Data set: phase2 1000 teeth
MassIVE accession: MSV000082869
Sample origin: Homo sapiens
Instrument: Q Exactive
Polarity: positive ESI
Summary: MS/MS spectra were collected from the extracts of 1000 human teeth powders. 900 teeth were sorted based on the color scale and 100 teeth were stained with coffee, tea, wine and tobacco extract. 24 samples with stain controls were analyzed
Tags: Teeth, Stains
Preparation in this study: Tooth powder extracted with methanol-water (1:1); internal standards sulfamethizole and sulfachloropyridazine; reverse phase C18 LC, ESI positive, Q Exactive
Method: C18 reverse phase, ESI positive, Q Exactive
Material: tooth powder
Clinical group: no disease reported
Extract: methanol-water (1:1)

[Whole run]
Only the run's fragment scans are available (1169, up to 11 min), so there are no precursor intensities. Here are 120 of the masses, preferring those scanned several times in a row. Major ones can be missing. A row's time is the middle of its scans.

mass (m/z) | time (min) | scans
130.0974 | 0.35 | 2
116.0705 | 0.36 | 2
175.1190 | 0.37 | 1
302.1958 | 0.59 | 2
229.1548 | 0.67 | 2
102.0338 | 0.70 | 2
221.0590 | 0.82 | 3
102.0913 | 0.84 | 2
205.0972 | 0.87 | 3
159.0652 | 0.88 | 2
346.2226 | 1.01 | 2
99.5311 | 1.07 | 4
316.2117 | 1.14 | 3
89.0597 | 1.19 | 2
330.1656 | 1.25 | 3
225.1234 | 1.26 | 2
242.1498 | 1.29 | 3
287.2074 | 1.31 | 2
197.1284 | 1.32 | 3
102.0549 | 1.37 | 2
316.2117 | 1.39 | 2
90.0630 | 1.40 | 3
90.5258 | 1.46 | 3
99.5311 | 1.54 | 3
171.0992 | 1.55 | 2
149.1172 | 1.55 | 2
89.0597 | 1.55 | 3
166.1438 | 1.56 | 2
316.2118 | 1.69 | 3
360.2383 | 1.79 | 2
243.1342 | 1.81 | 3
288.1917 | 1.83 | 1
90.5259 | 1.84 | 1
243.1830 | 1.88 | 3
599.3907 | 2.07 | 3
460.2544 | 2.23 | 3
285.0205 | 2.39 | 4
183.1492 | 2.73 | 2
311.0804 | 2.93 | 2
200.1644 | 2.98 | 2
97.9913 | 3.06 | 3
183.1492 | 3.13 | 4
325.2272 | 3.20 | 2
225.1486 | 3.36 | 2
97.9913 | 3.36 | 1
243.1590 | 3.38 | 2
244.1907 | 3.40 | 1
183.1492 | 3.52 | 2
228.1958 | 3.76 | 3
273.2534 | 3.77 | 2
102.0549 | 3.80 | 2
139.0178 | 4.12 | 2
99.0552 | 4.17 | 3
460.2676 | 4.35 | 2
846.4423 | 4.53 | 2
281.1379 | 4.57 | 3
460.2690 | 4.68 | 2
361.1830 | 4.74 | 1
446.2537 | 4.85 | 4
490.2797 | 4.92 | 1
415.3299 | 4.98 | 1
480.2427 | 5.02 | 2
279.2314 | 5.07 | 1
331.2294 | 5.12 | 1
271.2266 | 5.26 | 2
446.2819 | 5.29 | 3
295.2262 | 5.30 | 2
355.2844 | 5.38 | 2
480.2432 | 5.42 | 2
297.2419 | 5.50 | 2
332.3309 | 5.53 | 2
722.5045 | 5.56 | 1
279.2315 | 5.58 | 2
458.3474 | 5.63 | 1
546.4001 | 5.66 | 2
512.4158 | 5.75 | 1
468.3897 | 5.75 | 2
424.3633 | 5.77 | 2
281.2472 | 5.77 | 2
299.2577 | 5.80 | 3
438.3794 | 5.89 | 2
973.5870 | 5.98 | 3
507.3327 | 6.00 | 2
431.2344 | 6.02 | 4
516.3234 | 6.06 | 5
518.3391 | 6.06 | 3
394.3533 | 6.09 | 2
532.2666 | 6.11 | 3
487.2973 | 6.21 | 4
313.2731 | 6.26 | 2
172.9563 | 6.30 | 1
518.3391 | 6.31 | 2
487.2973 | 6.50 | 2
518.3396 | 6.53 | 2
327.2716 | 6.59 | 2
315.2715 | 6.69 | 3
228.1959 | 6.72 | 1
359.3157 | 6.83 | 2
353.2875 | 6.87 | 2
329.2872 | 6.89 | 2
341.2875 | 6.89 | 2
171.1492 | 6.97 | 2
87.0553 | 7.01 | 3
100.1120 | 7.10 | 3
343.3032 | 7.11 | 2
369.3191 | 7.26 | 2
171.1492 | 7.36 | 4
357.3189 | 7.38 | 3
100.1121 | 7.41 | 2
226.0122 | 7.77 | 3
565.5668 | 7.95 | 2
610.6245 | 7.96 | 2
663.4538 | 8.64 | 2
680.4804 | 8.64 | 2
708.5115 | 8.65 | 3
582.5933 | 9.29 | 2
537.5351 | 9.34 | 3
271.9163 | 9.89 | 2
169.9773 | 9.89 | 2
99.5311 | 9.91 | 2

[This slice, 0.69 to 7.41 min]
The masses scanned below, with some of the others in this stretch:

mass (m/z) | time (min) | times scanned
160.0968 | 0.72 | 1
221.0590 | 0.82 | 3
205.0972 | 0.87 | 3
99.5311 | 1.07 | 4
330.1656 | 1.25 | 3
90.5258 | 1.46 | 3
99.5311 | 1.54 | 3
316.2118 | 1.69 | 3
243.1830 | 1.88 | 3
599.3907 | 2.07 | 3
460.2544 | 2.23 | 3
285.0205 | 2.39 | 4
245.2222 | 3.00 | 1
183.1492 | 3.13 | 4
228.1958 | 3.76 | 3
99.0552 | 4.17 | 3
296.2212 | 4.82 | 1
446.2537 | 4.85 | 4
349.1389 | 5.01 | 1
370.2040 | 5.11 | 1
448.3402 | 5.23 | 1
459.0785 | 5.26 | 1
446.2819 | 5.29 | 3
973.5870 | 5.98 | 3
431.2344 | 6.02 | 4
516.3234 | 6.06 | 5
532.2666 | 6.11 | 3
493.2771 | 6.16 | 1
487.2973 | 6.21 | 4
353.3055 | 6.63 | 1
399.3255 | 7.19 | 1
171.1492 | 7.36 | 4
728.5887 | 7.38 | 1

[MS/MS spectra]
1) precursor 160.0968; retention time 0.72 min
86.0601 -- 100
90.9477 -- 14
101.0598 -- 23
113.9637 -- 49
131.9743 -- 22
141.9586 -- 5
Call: Tentatively C2:0 N-Acyl 5-aminovaleric acid, CC(=O)NCCCCC(=O)O (C7H13NO3, [M+H]+). Likely class: Carboxylic acids and derivatives.
Possible structures for C7H13NO3 [M+H]+ (probability):
  C2:0 N-Acyl 5-aminovaleric acid, CC(=O)NCCCCC(=O)O, p=0.57
  methyl 4-acetamidobutanoate, COC(=O)CCCNC(C)=O (in silico), p=0.03
  not listed, p=0.40
Fragment ions:
  86.0601: C4H8NO+ (loss of C3H6O2)
  101.0598: C5H9O2+ (loss of C2H5NO)

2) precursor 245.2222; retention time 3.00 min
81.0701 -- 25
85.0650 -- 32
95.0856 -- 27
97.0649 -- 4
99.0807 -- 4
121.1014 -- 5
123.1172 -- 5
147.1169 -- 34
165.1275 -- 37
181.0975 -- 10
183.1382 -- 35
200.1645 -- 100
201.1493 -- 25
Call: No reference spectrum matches. No confident formula. Precursor loses C2H7N to 200.1645. Low-mass fragments fit 95.0856 C7H11+, 85.0650 C5H9O+, 81.0701 C6H9+.

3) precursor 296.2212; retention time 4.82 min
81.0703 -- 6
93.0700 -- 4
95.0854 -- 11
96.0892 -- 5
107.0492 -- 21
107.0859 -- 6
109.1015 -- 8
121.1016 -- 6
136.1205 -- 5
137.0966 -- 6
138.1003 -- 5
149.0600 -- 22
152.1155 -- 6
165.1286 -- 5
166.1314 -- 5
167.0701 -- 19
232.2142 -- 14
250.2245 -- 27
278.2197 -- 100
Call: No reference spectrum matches. No confident formula. Low-mass fragments fit 137.0966 C9H13O+, 121.1016 C9H13+, 109.1015 C8H13+, 107.0859 C8H11+, 107.0492 C7H7O+, 95.0854 C7H11+, 81.0703 C6H9+.

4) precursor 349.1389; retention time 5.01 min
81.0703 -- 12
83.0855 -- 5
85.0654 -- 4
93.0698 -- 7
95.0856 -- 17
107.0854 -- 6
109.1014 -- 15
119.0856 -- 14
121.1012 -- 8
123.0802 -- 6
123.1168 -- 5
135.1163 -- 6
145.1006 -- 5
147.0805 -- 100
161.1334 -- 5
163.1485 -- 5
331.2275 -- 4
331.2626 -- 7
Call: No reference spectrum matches. No confident formula. Low-mass fragments fit 145.1006 C11H13+, 135.1163 C10H15+, 123.1168 C9H15+, 121.1012 C9H13+, 119.0856 C9H11+, 109.1014 C8H13+, 107.0854 C8H11+, 95.0856 C7H11+, 93.0698 C7H9+, 81.0703 C6H9+.

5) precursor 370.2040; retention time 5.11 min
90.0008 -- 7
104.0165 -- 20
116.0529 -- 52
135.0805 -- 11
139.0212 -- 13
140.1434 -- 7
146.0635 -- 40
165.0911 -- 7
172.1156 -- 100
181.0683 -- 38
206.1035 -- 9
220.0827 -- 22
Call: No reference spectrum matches. Tentative formulas, best first: C19H32NO4S+, score 0.61. The first would be C19H31NO4S as [M+H]+. Assuming C19H32NO4S+: assigned ions: 181.0683 C10H13OS+, 172.1156 C9H18NS+, 165.0911 C10H13O2+, 146.0635 C6H12NOS+, 140.1434 C9H18N+, 139.0212 C7H7OS+, 135.0805 C9H11O+, 116.0529 C5H10NS+, 104.0165 C3H6NOS+, 90.0008 C2H4NOS+.

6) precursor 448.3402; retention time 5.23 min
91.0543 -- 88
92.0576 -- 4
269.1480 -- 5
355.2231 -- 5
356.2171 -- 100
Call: Ion formula probably C27H46NO4+.

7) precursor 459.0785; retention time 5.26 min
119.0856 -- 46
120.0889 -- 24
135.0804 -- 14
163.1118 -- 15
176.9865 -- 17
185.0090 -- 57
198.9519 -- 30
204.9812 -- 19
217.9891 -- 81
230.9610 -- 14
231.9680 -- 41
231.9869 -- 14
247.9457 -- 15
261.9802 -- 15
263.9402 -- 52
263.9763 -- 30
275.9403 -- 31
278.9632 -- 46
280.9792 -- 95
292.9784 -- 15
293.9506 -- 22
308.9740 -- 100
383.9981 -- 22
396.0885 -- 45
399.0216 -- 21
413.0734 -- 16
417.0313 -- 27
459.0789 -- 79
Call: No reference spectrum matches. No confident formula. Precursor loses C3H6 to 417.0313, CH2O2 to 413.0734. Low-mass fragments fit 163.1118 C11H15O+, 135.0804 C9H11O+, 119.0856 C9H11+.

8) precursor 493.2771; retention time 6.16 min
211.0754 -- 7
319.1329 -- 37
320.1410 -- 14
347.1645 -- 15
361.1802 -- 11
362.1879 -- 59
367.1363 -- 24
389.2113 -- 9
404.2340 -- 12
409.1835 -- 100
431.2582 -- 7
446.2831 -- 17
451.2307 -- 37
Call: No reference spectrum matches. Tentative formulas, best first: C31H41O3S+, score 0.23. Precursor loses C3H6 to 451.2307.

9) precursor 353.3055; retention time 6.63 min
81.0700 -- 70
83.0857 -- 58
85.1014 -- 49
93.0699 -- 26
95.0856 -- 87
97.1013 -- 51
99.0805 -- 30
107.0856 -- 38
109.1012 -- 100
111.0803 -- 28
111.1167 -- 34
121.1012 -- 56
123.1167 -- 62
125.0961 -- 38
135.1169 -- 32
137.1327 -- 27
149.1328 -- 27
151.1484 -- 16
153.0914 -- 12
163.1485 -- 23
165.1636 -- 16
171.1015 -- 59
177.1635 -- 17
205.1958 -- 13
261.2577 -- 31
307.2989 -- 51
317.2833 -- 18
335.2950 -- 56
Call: Ion C22H41O3+, likely [M+H-H2O]+ of C22H42O4; structure open.
Fragment ions:
  81.0700: C6H9+
  83.0857: C6H11+
  85.1014: C6H13+
  93.0699: C7H9+
  95.0856: C7H11+
  97.1013: C7H13+
  99.0805: C6H11O+
  107.0856: C8H11+
  109.1012: C8H13+
  111.0803: C7H11O+
  111.1167: C8H15+
  121.1012: C9H13+
  123.1167: C9H15+
  125.0961: C8H13O+
  135.1169: C10H15+
  137.1327: C10H17+
  149.1328: C11H17+
  151.1484: C11H19+
  153.0914: C9H13O2+
  163.1485: C12H19+
  165.1636: C12H21+
  171.1015: C9H15O3+
  177.1635: C13H21+
  205.1958: C15H25+
  261.2577: C19H33+ (loss of C3H8O3)
  307.2989: C21H39O+ (loss of CH2O2)
  317.2833: C22H37O+ (loss of 2 H2O)
  335.2950: C22H39O2+ (loss of H2O)

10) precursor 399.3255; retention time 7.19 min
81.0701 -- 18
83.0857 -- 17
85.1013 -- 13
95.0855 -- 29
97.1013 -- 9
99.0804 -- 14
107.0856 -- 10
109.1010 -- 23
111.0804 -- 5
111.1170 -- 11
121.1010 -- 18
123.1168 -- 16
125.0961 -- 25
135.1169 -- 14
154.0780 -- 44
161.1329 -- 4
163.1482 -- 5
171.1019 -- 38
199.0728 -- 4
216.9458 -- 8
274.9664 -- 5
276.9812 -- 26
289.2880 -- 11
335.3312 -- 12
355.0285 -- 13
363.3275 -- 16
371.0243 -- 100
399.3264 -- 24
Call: Ion formula probably C27H43O2+.
Possible structures for C27H42O2 [M+H]+ (probability):
  Cholest-4-ene-3,6-dione, (8x,9x,14x)-, CC(C)CCCC(C)C1CCC2C3CC(=O)C4=CC(=O)CCC4(C)C3CCC12C, p=0.15
  CC(C)CCCC(C)C1CCC2C3CCC4=CC(=O)C(O)=CC4(C)C3CCC12C, p=0.07
  7-Oxo-cholestenone, CC(C)CCCC(C)C1CCC2C3C(=O)C=C4CC(=O)CCC4(C)C3CCC12C, p=0.07
  CC(C)CCCC(C)C1CCC2C3CCC45OC4C(=O)C=CC5(C)C3CCC12C, p=0.03
  CC(C)CCCC(C)C1CCC2C3CC=C4C(=O)C(O)=CCC4(C)C3CCC12C, p=0.03
  not listed, p=0.65
Fragment ions:
  81.0701: C6H9+
  83.0857: C6H11+
  85.1013: C6H13+
  95.0855: C7H11+
  97.1013: C7H13+
  99.0804: C6H11O+
  107.0856: C8H11+
  109.1010: C8H13+
  111.0804: C7H11O+
  111.1170: C8H15+
  121.1010: C9H13+
  123.1168: C9H15+
  125.0961: C8H13O+
  135.1169: C10H15+
  154.0780: C12H10+•
  161.1329: C12H17+
  163.1482: C12H19+
  289.2880: C21H37+
  399.3264: precursor

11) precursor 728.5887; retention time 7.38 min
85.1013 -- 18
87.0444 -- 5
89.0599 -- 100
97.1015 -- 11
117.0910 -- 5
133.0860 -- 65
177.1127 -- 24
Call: Tentatively CCCCCCCCCCCCCCCCCCOCCOCCOCCOCCOCCOCCOCCOCCOCCOCCO or a related isomer (C38H78O11, [M+NH4]+). Likely class: Organooxygen compounds.
Fragment ions:
  85.1013: C6H13+
  87.0444: C4H7O2+
  97.1015: C7H13+
  117.0910: C6H13O2+

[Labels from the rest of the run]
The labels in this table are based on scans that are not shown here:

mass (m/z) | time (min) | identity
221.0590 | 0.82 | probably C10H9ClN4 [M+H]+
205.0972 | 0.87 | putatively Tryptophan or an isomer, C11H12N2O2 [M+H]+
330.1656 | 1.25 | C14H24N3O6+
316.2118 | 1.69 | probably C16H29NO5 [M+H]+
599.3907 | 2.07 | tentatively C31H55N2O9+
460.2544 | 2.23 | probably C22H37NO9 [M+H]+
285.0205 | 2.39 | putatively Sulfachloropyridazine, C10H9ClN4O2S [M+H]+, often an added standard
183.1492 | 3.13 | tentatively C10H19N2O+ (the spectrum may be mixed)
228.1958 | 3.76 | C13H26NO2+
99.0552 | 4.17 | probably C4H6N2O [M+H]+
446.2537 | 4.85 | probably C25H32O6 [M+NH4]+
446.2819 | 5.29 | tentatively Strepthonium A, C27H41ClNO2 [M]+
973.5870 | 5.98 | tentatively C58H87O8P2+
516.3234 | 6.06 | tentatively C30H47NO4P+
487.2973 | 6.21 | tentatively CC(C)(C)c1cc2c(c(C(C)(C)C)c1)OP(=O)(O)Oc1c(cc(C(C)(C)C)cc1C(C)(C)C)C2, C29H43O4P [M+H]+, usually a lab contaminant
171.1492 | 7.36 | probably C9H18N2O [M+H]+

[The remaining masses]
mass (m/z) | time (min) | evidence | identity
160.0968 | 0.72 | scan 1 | tentatively C2:0 N-Acyl 5-aminovaleric acid, C7H13NO3 [M+H]+
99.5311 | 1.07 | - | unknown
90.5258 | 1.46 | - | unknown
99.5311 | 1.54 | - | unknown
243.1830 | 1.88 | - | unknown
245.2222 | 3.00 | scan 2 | unknown
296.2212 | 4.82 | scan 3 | unknown
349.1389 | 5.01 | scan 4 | unknown
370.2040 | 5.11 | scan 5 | unknown
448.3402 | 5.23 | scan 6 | tentatively C27H46NO4+
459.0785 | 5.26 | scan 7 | unknown
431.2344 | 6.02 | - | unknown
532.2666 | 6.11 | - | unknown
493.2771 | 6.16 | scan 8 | unknown
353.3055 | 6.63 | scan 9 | probably C22H42O4 [M+H-H2O]+
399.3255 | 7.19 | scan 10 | tentatively C27H43O2+
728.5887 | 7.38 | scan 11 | tentatively CCCCCCCCCCCCCCCCCCOCCOCCOCCOCCOCCOCCOCCOCCOCCOCCO or an isomer, C38H78O11 [M+NH4]+, usually a lab contaminant